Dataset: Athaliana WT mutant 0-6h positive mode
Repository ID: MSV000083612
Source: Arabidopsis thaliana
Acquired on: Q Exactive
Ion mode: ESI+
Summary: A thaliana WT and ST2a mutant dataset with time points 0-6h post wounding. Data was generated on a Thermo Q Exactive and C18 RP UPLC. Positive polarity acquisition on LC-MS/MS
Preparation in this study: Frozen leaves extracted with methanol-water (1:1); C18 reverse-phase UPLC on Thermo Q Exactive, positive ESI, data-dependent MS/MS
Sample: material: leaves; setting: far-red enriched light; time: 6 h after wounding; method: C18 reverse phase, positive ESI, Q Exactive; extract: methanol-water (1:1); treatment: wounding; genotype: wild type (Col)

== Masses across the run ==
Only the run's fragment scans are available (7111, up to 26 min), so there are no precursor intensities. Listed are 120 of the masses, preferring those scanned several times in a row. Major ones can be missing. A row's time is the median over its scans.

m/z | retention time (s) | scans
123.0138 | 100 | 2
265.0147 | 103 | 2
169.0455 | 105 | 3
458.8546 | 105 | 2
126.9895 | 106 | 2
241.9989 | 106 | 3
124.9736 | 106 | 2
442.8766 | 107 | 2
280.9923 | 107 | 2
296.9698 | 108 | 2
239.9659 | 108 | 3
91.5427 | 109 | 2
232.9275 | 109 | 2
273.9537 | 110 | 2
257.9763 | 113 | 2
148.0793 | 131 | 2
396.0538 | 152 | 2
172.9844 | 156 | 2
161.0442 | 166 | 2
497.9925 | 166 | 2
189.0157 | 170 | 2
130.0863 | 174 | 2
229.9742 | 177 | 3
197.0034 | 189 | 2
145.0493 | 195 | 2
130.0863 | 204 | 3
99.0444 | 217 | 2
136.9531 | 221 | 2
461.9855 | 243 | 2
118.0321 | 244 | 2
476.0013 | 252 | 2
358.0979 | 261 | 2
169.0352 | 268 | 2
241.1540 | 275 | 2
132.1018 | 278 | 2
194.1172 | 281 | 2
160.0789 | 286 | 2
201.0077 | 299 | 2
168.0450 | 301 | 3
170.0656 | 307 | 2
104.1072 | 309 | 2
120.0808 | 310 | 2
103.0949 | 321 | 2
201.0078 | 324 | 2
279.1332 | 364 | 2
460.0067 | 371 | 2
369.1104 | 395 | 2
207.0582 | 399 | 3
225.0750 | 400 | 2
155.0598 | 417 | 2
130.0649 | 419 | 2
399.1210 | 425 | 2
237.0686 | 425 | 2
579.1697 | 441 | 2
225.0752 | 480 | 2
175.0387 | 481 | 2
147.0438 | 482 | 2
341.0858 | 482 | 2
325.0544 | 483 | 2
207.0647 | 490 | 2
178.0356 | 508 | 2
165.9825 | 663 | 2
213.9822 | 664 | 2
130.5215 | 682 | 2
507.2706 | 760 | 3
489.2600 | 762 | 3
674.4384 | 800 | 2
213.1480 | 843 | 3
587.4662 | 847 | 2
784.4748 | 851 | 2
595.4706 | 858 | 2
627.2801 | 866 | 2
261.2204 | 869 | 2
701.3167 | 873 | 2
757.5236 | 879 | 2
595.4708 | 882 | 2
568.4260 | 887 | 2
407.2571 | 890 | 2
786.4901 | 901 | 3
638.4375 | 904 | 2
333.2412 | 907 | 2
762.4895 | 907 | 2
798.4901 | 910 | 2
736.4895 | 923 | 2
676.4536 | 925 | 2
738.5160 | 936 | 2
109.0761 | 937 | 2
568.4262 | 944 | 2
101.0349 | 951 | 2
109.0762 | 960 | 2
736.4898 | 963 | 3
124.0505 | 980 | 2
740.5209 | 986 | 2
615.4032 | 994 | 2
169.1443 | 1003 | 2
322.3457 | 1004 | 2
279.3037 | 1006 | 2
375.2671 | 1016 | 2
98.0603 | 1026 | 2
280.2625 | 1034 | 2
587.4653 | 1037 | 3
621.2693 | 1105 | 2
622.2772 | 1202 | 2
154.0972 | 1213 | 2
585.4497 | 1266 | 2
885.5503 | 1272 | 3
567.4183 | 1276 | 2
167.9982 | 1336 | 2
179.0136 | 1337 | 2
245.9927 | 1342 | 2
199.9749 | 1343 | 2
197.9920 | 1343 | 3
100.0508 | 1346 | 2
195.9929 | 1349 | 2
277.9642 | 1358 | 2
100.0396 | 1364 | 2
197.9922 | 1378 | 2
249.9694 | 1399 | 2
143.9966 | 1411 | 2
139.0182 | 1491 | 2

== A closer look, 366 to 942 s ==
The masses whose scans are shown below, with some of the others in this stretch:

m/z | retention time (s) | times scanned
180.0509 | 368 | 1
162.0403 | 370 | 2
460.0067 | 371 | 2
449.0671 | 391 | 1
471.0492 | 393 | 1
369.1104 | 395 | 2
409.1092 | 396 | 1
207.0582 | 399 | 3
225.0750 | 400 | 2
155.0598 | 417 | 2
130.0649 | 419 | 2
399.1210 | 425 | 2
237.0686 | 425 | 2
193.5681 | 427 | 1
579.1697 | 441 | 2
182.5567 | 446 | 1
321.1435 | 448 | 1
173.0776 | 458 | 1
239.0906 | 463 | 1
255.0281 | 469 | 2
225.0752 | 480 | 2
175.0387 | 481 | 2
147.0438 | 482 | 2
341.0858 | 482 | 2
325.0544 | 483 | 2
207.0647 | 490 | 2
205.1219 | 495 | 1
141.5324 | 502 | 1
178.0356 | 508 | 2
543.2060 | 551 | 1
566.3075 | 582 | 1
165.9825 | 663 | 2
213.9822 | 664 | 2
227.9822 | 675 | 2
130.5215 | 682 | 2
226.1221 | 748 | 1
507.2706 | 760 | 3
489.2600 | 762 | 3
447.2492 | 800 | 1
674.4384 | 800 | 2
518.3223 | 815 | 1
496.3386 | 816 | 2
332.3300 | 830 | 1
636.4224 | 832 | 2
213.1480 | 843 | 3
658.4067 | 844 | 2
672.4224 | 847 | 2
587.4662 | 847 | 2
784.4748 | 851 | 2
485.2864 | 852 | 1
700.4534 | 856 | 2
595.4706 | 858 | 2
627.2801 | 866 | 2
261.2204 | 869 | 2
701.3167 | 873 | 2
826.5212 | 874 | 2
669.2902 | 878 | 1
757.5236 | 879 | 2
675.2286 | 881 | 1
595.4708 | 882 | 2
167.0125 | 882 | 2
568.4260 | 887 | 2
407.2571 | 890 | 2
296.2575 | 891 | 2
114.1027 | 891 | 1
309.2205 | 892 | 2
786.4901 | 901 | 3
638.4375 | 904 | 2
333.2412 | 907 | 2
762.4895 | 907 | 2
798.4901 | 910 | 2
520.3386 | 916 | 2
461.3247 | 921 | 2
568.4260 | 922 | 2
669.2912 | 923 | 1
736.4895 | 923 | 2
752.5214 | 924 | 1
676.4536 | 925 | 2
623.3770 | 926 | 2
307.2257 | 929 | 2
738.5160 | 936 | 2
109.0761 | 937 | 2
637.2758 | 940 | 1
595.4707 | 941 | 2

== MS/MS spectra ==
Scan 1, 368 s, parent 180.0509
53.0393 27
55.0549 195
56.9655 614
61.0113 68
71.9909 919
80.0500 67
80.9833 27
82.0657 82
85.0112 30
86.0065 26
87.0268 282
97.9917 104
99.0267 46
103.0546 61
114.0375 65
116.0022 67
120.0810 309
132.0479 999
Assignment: Ion C6H14NOS2+, likely [M+H]+ of C6H13NOS2; structure open. Confidence 0.95.
Assigned peaks:
  55.0549: C4H7+
  61.0113: C2H5S+
  71.9909: C2H2NS+
  80.0500: C5H6N+
  82.0657: C5H8N+
  87.0268: C4H7S+
  99.0267: C5H7S+
  114.0375: C5H8NS+
  132.0479: C5H10NOS+
Structure candidates for C6H13NOS2 [M+H]+, most likely first:
  N-hydroxy-5-methylsulfanylpentanethioamide, CSCCCCC(=S)NO: 9%
  CSSCCCCC=NO (in silico): 4%
  not listed: 87%

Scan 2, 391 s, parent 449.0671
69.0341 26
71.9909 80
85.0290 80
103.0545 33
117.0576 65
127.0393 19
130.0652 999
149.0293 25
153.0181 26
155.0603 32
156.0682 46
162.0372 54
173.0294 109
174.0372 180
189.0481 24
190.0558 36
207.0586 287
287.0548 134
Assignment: C16H20N2O9S2, seen as [M+H]+. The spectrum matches Indolylmethyl glucosinolate, O=S(=O)(O)ON=C(Cc1c[nH]c2ccccc12)SC1OC(CO)C(O)C(O)C1O (MSI level 2). Class: Organooxygen compounds.
Assigned peaks:
  69.0341: C4H5O+
  71.9909: C2H2NS+
  85.0290: C4H5O2+
  127.0393: C6H7O3+
  130.0652: C9H8N+ indolylmethyl (quinolinium)
  155.0603: C10H7N2+
  162.0372: C9H8NS+
  174.0372: C10H8NS+
  189.0481: C10H9N2S+
  207.0586: C10H11N2OS+

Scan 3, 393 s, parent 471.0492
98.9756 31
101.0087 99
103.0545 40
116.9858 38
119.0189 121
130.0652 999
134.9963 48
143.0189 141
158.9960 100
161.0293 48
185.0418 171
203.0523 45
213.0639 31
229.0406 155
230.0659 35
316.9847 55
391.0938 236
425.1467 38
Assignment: Elutes with scan 2, and together they fit one molecule, C16H20N2O9S2, as [M+H]+ there and [M+Na]+ here. Tentative: Indolylmethyl glucosinolate (C16H20N2O9S2, [M+Na]+), O=S(=O)(O)ON=C(Cc1c[nH]c2ccccc12)SC1OC(CO)C(O)C(O)C1O, or a close isomer. Class: Organic oxygen compounds / Organooxygen compounds.
Assigned peaks:
  130.0652: C9H8N+
  213.0639: C10H10N2NaO2+
  391.0938: C16H20N2NaO6S+

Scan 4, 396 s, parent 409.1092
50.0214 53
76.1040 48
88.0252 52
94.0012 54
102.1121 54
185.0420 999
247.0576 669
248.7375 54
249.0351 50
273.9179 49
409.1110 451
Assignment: Ion C17H22NaO10+, likely [M+Na]+ of C17H22O10; structure open. Confidence 0.98.
Assigned peaks:
  185.0420: C6H10NaO5+
  247.0576: C11H12NaO5+
  409.1110: C17H22NaO10+ precursor

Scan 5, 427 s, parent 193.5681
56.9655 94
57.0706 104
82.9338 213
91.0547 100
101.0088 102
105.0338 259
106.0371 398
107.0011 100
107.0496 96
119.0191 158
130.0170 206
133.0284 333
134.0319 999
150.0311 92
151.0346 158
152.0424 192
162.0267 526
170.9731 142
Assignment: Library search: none. Formula: undetermined.

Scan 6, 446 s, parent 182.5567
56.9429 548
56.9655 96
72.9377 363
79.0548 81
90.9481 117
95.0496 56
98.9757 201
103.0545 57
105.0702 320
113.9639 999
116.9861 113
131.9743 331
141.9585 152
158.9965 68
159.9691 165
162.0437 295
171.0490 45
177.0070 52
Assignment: Likely inorganic or metal-containing ion. Confidence 0.65.

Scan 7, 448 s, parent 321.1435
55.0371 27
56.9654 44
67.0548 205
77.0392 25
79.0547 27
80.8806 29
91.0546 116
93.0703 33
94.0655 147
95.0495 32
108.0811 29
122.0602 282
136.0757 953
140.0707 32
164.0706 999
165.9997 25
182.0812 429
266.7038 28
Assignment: Ion formula C16H21N2O5+; adduct and structure open. Confidence 0.98.
Assigned peaks:
  67.0548: C5H7+
  91.0546: C7H7+
  94.0655: C6H8N+
  122.0602: C7H8NO+
  136.0757: C8H10NO+
  164.0706: C9H10NO2+
  182.0812: C9H12NO3+

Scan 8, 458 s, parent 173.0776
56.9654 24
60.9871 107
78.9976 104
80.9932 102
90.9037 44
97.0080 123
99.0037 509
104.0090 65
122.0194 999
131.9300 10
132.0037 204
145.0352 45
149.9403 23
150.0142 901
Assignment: Best ion formula, uncertain: C6H14NaO4+. The call may need more than this one scan. Much of the strong signal is not assigned to this ion.

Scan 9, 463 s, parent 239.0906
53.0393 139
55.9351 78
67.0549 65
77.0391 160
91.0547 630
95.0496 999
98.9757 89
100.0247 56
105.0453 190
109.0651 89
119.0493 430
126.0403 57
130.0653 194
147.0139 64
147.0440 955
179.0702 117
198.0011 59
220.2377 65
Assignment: Ion C12H15O5+, likely [M+H]+ of C12H14O5; structure open. Confidence 0.97.
Assigned peaks:
  53.0393: C4H5+
  67.0549: C5H7+
  77.0391: C6H5+
  91.0547: C7H7+
  95.0496: C6H7O+
  109.0651: C7H9O+
  119.0493: C8H7O+
  147.0440: C9H7O2+
  179.0702: C10H11O3+

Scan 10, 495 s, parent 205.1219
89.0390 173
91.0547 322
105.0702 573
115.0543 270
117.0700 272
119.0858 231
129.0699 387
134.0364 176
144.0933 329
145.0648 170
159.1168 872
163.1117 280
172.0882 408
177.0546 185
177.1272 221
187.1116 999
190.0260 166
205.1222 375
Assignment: Ion formula C13H17O2+; adduct and structure open. Confidence 1.00.
Assigned peaks:
  89.0390: C7H5+
  91.0547: C7H7+
  105.0702: C8H9+
  115.0543: C9H7+
  117.0700: C9H9+
  119.0858: C9H11+
  129.0699: C10H9+
  134.0364: C8H6O2+•
  144.0933: C11H12+•
  145.0648: C10H9O+
  159.1168: C12H15+
  163.1117: C11H15O+
  172.0882: C12H12O+•
  177.1272: C12H17O+
  187.1116: C13H15O+
  205.1222: C13H17O2+ precursor

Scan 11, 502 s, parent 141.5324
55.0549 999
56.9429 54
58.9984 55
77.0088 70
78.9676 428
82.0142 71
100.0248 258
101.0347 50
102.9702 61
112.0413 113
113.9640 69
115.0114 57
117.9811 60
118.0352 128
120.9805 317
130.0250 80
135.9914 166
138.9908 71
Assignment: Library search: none. Formula: undetermined.

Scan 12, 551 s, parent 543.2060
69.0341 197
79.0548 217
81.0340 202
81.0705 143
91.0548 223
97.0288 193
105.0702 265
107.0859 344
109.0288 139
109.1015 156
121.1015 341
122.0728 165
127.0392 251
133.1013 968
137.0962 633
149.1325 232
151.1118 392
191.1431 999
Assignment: Ion C25H35O13+, likely [M+H]+ of C25H34O13; structure open. Confidence 0.86.
Assigned peaks:
  69.0341: C4H5O+
  79.0548: C6H7+
  81.0340: C5H5O+
  81.0705: C6H9+
  91.0548: C7H7+
  97.0288: C5H5O2+
  105.0702: C8H9+
  107.0859: C8H11+
  109.0288: C6H5O2+
  109.1015: C8H13+
  121.1015: C9H13+
  122.0728: C8H10O+•
  127.0392: C6H7O3+
  133.1013: C10H13+
  137.0962: C9H13O+
  149.1325: C11H17+
  151.1118: C10H15O+
  191.1431: C13H19O+
Structure candidates for C25H34O13 [M+H]+, most likely first:
  CC1=CC(=O)CC(C)(C)C1C=CC(C)OC1OC(COC(=O)CC(=O)O)C(O)C(OC(=O)CC(=O)O)C1O (in silico): 11%
  not listed: 89%

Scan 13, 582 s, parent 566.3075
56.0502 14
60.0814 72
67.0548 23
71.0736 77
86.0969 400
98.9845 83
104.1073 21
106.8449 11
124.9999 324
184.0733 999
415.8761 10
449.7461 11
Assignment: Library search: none. Ranked ion formulas (unconfirmed): C26H49NO10P+ 0.49; C31H45NNaO7+ 0.27. By mass alone: 86.0969 C5H12N+, 60.0814 C3H10N+.

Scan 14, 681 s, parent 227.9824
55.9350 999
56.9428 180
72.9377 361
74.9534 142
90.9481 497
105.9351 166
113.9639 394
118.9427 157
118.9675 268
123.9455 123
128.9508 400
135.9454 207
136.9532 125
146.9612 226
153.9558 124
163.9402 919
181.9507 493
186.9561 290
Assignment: Likely inorganic or metal-containing ion. Confidence 0.80.

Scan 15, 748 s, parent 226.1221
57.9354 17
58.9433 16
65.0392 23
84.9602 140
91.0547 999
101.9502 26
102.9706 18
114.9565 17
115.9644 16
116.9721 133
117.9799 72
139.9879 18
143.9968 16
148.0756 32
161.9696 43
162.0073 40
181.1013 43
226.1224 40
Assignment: Ion formula C15H16NO+; adduct and structure open. Confidence 0.93. Class: Benzene and substituted derivatives.
Assigned peaks:
  91.0547: C7H7+
  181.1013: C14H13+
  226.1224: C15H16NO+ precursor

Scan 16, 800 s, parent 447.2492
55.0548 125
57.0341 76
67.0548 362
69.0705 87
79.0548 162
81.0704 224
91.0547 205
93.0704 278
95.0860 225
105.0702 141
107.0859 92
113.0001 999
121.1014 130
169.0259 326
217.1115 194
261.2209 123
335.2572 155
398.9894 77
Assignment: Best ion formula, uncertain: C22H40O7P+. Confidence 0.54.
Assigned peaks:
  55.0548: C4H7+
  57.0341: C3H5O+
  67.0548: C5H7+
  69.0705: C5H9+
  79.0548: C6H7+
  81.0704: C6H9+
  91.0547: C7H7+
  93.0704: C7H9+
  95.0860: C7H11+
  105.0702: C8H9+
  107.0859: C8H11+
  113.0001: CH6O4P+
  121.1014: C9H13+
  169.0259: C4H10O5P+
  261.2209: C18H29O+
Structure candidates for C22H39O7P [M+H]+, most likely first:
  CCC=CCC=CCC=CCCCCCCCC(=O)OCC(O)COP(=O)(O)OC (in silico): 17%
  not listed: 83%

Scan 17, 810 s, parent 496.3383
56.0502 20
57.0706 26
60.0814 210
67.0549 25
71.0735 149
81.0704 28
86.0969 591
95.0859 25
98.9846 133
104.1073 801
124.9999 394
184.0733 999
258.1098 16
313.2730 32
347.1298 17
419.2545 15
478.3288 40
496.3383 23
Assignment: Fragments are those of a lysophosphatidylcholine. Mass fits LPC 16:0, C24H50NO7P, as [M+H]+.
Assigned peaks:
  60.0814: C3H10N+
  86.0969: C5H12N+
  98.9846: H4O4P+
  104.1073: C5H14NO+
  124.9999: C2H6O4P+
  184.0733: C5H15NO4P+
  496.3383: C24H51NO7P+ precursor

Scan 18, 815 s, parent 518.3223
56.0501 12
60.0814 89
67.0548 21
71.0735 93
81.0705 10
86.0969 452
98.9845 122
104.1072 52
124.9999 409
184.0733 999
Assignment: Appears at about the same time as scan 17, and the two masses fit one molecule, C24H50NO7P, as [M+H]+ there and [M+Na]+ here. The ion is then C24H50NNaO7P+.
Assigned peaks:
  60.0814: C3H10N+
  86.0969: C5H12N+
  104.1072: C5H14NO+

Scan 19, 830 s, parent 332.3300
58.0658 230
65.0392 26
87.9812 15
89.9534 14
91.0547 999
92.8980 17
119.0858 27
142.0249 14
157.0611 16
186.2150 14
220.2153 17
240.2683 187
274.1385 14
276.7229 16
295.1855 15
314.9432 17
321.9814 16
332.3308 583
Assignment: Benzyl-dimethyl-tetradecylammonium, CCCCCCCCCCCCCC[N+](C)(C)Cc1ccccc1 or a close isomer (C23H42N, [M]+). Confidence 0.94. Class: Benzene and substituted derivatives.
Assigned peaks:
  58.0658: C3H8N+
  91.0547: C7H7+
  240.2683: C16H34N+
  332.3308: C23H42N+ precursor
Structure candidates for C23H42N [M]+, most likely first:
  Benzyl-dimethyl-tetradecylammonium, CCCCCCCCCCCCCC[N+](C)(C)Cc1ccccc1: 47%
  not listed: 53%

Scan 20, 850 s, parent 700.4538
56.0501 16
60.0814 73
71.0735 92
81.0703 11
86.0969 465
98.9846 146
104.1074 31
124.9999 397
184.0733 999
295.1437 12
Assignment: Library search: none. Ranked ion formulas (unconfirmed): C37H67NO9P+ 0.44. By mass alone: 86.0969 C5H12N+, 60.0814 C3H10N+.

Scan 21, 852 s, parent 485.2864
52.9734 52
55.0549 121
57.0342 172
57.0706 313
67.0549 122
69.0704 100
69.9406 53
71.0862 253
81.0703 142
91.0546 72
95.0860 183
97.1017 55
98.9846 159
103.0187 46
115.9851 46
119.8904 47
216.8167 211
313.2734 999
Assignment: Likely the lipid LPG 16:0 (C22H45O9P, [M+H]+). Confidence 0.77.
Assigned peaks:
  55.0549: C4H7+
  57.0342: C3H5O+
  57.0706: C4H9+
  67.0549: C5H7+
  69.0704: C5H9+
  71.0862: C5H11+
  81.0703: C6H9+
  91.0546: C7H7+
  95.0860: C7H11+
  97.1017: C7H13+
  98.9846: H4O4P+
  313.2734: C19H37O3+

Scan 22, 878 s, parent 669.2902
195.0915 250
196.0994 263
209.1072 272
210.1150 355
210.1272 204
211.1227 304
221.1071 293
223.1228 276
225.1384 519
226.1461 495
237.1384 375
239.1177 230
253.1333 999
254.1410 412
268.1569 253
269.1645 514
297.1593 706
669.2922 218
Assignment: Best ion formula, uncertain: C37H41N4O8+. This scan alone may not settle the call. Confidence 0.71.
Assigned peaks:
  195.0915: C13H11N2+
  196.0994: C13H12N2+•
  209.1072: C14H13N2+
  210.1150: C14H14N2+•
  211.1227: C14H15N2+
  221.1071: C15H13N2+
  223.1228: C15H15N2+
  225.1384: C15H17N2+
  226.1461: C15H18N2+•
  237.1384: C16H17N2+
  239.1177: C15H15N2O+
  253.1333: C16H17N2O+
  254.1410: C16H18N2O+•
  268.1569: C17H20N2O+•
  269.1645: C17H21N2O+
  297.1593: C18H21N2O2+
  669.2922: C37H41N4O8+ precursor

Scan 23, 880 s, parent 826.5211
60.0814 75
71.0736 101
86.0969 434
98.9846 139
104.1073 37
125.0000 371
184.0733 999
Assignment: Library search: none. Formula: undetermined. By mass alone: 86.0969 C5H12N+, 60.0814 C3H10N+.

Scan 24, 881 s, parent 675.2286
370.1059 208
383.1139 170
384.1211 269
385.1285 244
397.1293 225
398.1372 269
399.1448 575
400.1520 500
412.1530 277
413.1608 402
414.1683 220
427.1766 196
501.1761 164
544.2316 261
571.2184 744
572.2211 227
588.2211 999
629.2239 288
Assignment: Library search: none. Ranked ion formulas (unconfirmed): C33H39O15+ 0.89. Top candidate: [M+H]+ of C33H38O15. Assuming C33H39O15+: peaks explained: 629.2239 C32H37O13+, 571.2184 C30H35O11+, 501.1761 C26H29O10+, 427.1766 C24H27O7+, 413.1608 C23H25O7+, 399.1448 C22H23O7+, 397.1293 C22H21O7+, 385.1285 C21H21O7+, 383.1139 C21H19O7+.

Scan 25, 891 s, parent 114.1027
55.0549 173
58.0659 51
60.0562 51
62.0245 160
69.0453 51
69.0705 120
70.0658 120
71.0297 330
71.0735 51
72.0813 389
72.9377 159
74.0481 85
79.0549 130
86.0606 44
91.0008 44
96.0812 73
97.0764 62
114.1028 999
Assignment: Ion C5H12N3+, likely [M+H]+ of C5H11N3; structure open.

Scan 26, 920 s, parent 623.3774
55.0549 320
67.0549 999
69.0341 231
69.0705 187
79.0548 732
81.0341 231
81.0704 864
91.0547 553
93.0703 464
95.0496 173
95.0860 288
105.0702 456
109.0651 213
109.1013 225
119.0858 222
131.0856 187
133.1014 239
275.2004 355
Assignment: Best ion formula, uncertain: C34H55O10+. Confidence 0.56.
Assigned peaks:
  55.0549: C4H7+
  67.0549: C5H7+
  69.0341: C4H5O+
  69.0705: C5H9+
  79.0548: C6H7+
  81.0341: C5H5O+
  81.0704: C6H9+
  91.0547: C7H7+
  93.0703: C7H9+
  95.0496: C6H7O+
  95.0860: C7H11+
  105.0702: C8H9+
  109.0651: C7H9O+
  109.1013: C8H13+
  119.0858: C9H11+
  131.0856: C10H11+
  133.1014: C10H13+
  275.2004: C18H27O2+

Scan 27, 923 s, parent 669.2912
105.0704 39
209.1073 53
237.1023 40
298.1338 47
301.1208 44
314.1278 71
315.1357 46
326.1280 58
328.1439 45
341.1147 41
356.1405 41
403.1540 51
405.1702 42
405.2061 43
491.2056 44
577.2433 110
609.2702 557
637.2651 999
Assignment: Ion C37H41N4O8+, likely [M+H]+ of C37H40N4O8; structure open. Confidence 0.94. Class: Tetrapyrroles and derivatives.
Assigned peaks:
  209.1073: C14H13N2+
  237.1023: C15H13N2O+
  298.1338: C20H16N3+
  315.1357: C17H19N2O4+
  341.1147: C18H17N2O5+
  356.1405: C22H18N3O2+
  405.1702: C25H25O5+
  577.2433: C31H35N3O8+•
  609.2702: C35H37N4O6+
  637.2651: C36H37N4O7+

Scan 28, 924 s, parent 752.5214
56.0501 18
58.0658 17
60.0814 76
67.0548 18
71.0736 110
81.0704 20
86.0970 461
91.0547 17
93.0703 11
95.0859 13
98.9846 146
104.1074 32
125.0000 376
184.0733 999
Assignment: Level 3: PC 34:5 | C42H74NO8P | [M+H]+.
Assigned peaks:
  60.0814: C3H10N+
  86.0970: C5H12N+
  98.9846: H4O4P+
  125.0000: C2H6O4P+
  184.0733: C5H15NO4P+

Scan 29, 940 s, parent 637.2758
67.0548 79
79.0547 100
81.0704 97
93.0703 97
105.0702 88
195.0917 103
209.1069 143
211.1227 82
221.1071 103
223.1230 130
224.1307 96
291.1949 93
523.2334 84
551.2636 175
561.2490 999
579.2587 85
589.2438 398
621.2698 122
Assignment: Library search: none. Formula: undetermined. By mass alone: 105.0702 C8H9+, 93.0703 C7H9+, 81.0704 C6H9+, 79.0547 C6H7+, 67.0548 C5H7+.

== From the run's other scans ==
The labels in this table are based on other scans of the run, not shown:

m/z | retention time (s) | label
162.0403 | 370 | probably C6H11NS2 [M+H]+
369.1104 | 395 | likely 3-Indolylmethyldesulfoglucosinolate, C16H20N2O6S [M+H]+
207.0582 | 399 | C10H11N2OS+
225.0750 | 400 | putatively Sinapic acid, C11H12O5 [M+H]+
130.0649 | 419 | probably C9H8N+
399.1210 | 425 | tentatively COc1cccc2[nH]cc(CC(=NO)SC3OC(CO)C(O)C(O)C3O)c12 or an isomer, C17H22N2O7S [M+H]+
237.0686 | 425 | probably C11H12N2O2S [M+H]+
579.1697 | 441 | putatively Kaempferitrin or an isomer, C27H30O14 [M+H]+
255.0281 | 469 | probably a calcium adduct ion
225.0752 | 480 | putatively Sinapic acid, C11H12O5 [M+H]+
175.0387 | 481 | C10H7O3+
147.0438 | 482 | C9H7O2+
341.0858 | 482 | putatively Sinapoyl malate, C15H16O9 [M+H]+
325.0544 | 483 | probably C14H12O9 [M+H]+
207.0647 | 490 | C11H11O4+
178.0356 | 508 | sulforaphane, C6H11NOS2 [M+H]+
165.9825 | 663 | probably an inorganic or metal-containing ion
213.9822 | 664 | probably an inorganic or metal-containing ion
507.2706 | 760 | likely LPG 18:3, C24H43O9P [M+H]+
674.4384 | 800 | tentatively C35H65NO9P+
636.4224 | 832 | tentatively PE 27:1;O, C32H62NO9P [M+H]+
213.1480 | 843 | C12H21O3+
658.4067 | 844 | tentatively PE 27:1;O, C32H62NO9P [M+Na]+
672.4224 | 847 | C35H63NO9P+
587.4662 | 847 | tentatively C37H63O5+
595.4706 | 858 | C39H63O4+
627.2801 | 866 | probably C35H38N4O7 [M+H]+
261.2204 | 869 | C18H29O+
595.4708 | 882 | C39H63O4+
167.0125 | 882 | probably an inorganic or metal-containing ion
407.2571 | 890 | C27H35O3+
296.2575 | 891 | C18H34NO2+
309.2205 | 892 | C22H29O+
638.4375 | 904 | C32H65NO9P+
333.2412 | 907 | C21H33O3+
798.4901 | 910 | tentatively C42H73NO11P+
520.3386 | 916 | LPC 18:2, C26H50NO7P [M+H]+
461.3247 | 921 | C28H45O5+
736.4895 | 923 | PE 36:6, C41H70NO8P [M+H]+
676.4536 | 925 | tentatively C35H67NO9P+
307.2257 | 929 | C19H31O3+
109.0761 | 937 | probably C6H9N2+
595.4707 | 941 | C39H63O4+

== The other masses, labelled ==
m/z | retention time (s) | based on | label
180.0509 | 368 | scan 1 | probably C6H13NOS2 [M+H]+
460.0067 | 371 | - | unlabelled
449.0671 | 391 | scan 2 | putatively Indolylmethyl glucosinolate, C16H20N2O9S2 [M+H]+
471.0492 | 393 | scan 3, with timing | probably [M+Na]+ of the molecule that gives 449.0671 (putatively Indolylmethyl glucosinolate)
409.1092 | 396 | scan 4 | probably C17H22O10 [M+Na]+
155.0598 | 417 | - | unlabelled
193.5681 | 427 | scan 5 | unlabelled
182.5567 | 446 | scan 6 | probably an inorganic or metal-containing ion
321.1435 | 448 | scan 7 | C16H21N2O5+
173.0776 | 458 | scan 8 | tentatively C6H14NaO4+ (the spectrum may be mixed)
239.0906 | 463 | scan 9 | probably C12H14O5 [M+H]+
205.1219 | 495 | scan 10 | C13H17O2+
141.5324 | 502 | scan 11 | unlabelled
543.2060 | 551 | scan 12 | probably C25H34O13 [M+H]+
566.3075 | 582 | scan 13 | unlabelled
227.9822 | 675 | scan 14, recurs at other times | probably an inorganic or metal-containing ion (perhaps background, or a peak's tail)
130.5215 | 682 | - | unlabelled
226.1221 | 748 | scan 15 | C15H16NO+
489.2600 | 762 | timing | probably [M+H-H2O]+ of the molecule that gives 507.2706 (likely LPG 18:3)
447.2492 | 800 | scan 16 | tentatively C22H40O7P+
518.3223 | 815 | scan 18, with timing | probably [M+Na]+ of the molecule that gives 496.3386 (LPC 16:0)
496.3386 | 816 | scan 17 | LPC 16:0, C24H50NO7P [M+H]+
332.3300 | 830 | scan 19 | Benzyl-dimethyl-tetradecylammonium or an isomer, C23H42N [M]+, usually a lab contaminant
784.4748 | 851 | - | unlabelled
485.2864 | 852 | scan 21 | likely LPG 16:0, C22H45O9P [M+H]+
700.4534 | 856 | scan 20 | unlabelled
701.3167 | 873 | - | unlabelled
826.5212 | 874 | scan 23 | unlabelled
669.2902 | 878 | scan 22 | tentatively C37H41N4O8+
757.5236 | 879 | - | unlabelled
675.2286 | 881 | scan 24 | unlabelled
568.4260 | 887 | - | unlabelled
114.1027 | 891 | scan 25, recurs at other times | probably C5H11N3 [M+H]+ (perhaps background, or a peak's tail)
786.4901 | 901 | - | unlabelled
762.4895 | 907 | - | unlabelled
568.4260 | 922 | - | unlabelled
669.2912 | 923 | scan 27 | probably C37H40N4O8 [M+H]+
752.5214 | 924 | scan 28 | PC 34:5, C42H74NO8P [M+H]+
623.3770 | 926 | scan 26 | tentatively C34H55O10+
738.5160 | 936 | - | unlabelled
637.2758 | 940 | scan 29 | unlabelled

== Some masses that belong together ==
- At 391 s, 2 masses probably come from one molecule, putatively Indolylmethyl glucosinolate (C16H20N2O9S2): 449.0671 [M+H]+ and 471.0492 [M+Na]+.
- At 760 s, 2 masses probably come from one molecule, likely LPG 18:3 (C24H43O9P): 507.2706 [M+H]+ and 489.2600 [M+H-H2O]+.
- At 816 s, 2 masses probably come from one molecule, LPC 16:0 (C24H50NO7P): 496.3386 [M+H]+ and 518.3223 [M+Na]+.